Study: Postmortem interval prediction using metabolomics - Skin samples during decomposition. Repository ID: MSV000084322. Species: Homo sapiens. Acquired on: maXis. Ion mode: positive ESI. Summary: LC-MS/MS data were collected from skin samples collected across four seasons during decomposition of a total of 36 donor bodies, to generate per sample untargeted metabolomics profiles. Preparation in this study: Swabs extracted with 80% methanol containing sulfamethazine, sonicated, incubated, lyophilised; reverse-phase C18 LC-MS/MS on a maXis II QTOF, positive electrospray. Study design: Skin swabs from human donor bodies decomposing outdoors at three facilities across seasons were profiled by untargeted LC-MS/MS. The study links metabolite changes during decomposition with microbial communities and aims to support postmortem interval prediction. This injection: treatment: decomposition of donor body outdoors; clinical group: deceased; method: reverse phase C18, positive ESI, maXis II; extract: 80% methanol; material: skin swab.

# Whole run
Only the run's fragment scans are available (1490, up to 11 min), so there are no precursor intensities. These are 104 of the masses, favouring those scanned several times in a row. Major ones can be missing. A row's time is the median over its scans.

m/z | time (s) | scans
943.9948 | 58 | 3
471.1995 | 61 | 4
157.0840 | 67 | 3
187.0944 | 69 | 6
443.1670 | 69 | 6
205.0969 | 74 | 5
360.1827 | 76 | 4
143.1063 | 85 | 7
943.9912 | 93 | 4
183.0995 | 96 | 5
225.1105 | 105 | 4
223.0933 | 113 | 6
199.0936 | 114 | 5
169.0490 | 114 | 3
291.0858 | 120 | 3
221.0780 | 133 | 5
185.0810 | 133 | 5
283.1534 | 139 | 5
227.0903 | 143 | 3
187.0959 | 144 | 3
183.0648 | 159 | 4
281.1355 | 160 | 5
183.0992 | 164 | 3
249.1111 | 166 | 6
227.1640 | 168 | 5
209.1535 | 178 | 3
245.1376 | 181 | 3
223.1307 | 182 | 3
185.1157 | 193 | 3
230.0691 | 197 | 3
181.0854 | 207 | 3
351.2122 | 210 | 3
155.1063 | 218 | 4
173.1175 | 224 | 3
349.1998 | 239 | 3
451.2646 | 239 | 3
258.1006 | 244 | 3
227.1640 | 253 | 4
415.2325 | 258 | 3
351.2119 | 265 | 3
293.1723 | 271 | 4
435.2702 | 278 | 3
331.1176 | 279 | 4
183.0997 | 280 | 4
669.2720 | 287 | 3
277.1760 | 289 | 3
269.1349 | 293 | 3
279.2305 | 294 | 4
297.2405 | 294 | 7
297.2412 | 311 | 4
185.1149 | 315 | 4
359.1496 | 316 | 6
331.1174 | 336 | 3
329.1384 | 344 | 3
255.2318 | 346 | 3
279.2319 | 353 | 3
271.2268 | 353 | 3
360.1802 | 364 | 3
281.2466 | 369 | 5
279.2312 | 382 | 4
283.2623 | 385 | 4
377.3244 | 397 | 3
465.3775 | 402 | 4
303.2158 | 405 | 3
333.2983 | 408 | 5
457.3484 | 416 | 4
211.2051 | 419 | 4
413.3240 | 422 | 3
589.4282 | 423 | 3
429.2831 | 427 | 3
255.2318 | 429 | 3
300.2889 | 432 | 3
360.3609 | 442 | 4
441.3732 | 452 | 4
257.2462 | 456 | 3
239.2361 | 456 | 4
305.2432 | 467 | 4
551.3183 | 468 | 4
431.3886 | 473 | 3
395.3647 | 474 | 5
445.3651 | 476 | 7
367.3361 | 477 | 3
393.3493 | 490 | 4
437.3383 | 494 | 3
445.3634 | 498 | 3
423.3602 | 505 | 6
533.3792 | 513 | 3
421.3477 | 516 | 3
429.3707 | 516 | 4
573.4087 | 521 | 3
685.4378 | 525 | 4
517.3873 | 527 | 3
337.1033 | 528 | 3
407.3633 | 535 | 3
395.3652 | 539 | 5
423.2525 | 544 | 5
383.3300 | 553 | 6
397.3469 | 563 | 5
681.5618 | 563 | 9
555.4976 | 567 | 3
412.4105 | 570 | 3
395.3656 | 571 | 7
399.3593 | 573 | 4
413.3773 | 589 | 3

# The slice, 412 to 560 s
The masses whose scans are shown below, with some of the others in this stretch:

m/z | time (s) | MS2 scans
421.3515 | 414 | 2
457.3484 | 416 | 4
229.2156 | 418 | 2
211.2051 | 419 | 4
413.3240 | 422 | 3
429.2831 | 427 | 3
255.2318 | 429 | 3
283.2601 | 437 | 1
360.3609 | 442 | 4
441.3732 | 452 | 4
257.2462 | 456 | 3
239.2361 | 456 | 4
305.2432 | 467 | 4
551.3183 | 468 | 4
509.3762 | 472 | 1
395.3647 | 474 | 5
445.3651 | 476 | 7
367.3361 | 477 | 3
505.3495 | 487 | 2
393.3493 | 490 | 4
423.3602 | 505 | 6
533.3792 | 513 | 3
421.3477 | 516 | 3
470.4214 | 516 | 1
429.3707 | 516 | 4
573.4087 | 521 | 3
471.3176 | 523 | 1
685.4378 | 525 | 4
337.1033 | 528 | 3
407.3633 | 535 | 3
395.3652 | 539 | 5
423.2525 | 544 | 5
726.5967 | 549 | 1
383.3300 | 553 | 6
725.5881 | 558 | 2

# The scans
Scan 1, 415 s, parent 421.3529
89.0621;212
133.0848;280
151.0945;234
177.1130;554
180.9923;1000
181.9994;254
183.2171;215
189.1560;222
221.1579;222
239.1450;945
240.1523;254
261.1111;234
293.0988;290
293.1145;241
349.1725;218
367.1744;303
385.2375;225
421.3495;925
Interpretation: Tentative composition C23H49O6+. This scan alone may not settle the call. Some main peaks are unassigned, so the spectrum may be mixed.

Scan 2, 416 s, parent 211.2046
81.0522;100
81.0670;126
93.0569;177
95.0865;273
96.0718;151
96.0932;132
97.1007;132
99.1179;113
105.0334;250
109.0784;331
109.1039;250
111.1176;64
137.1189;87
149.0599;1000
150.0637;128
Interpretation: Composition C14H27O+; not identified further. This scan alone may not settle the call. Some main peaks are unassigned, so the spectrum may be mixed.

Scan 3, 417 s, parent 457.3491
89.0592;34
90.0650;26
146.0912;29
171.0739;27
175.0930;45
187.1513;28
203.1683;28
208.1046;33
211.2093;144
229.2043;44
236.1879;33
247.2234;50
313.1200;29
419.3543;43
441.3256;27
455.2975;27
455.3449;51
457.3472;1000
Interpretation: By mass alone: 89.0592 C4H9O2+.

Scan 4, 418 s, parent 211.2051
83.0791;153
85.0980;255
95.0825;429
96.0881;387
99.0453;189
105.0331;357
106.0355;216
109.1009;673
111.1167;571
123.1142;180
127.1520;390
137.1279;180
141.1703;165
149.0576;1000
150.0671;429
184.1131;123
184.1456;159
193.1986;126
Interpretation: Composition C14H27O+; not identified further. This scan alone may not settle the call. Some main peaks are unassigned, so the spectrum may be mixed.

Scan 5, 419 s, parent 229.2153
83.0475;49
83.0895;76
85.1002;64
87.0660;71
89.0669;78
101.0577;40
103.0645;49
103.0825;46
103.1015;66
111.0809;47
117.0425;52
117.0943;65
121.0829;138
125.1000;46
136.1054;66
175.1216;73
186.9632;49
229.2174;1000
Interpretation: Composition C14H29O2+; not identified further. This scan alone may not settle the call.

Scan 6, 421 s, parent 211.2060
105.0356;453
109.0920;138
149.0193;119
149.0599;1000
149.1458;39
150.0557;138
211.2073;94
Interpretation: Composition C14H27O+; not identified further. This scan alone may not settle the call. Some main peaks are unassigned, so the spectrum may be mixed.

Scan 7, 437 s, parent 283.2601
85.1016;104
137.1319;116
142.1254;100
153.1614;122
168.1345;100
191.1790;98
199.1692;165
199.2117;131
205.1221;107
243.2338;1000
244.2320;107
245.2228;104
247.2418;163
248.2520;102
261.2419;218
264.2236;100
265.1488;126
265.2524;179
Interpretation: A weak lead: FA 18:1, C18H34O2, [M+H]+. This scan alone may not settle the call. Estimated probability 0.52.
Peak assignments:
- 265.2524 C18H33O+
- 247.2418 C18H31+
- 243.2338 C15H31O2+
- 199.1692 C12H23O2+
- 137.1319 C10H17+
- 85.1016 C6H13+

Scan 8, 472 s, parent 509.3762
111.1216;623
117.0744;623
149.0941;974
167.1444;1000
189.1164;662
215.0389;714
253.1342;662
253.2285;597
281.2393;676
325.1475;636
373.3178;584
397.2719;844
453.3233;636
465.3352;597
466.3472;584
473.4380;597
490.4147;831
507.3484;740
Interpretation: Tentative composition C30H53O6+. This scan alone may not settle the call. Some main peaks are unassigned, so the spectrum may be mixed.

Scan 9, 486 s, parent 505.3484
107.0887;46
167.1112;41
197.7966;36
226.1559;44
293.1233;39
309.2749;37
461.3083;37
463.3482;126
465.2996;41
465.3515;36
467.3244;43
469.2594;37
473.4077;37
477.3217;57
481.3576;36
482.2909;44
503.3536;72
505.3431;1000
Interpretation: Neutral losses: C2H4 to 477.3217.

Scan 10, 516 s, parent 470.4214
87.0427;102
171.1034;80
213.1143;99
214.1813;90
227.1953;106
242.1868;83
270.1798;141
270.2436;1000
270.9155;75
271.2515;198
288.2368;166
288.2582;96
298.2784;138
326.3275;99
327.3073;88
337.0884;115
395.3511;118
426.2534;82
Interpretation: Tentative composition C28H56NO4+. Estimated probability 0.54.
Peak assignments:
- 395.3511 C25H47O3+
- 270.2436 C16H32NO2+
- 214.1813 C12H24NO2+
- 171.1034 C9H15O3+
- 87.0427 C4H7O2+

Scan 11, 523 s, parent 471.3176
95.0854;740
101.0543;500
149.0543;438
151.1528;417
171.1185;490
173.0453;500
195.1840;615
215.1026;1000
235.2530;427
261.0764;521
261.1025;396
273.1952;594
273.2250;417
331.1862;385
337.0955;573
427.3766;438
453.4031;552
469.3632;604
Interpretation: Not annotated.

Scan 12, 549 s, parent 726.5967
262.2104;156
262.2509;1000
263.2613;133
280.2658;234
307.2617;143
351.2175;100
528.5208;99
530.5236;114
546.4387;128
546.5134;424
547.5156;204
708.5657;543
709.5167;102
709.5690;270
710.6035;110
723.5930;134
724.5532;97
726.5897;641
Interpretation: Formula candidates: C41H80N3O7+, score 0.43.

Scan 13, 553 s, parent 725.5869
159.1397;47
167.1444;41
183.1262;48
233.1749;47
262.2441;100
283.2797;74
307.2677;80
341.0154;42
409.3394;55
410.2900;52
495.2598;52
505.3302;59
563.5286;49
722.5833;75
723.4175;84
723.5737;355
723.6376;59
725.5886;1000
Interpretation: By mass alone: 159.1397 C9H19O2+.

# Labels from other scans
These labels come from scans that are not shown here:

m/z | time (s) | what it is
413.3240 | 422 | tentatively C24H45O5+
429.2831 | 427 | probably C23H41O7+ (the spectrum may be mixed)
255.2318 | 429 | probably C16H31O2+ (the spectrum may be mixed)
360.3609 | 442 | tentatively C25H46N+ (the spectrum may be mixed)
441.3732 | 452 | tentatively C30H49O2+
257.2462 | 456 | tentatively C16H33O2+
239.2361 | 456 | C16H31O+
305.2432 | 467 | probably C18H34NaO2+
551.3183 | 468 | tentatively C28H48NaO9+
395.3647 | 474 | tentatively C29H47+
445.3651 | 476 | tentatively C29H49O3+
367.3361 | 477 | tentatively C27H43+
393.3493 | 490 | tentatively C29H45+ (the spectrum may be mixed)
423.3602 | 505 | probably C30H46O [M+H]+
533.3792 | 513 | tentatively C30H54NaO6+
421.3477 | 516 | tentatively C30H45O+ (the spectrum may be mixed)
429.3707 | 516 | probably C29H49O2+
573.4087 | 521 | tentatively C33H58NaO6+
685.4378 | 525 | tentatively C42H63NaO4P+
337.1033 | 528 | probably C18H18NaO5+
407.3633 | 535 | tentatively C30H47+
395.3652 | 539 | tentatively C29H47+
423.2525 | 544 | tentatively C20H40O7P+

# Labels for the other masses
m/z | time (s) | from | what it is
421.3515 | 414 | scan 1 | tentatively C23H49O6+ (the spectrum may be mixed), in a PEG-type series, so probably a contaminant
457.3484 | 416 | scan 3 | no label
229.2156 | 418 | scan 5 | probably C14H29O2+
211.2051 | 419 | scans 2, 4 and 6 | probably C14H27O+ (the spectrum may be mixed)
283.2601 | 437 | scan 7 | tentatively FA 18:1, C18H34O2 [M+H]+
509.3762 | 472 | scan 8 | tentatively C30H53O6+ (the spectrum may be mixed)
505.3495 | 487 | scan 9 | no label
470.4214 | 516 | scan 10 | tentatively C28H56NO4+
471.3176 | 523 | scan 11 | no label
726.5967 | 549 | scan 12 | no label
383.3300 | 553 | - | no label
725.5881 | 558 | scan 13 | no label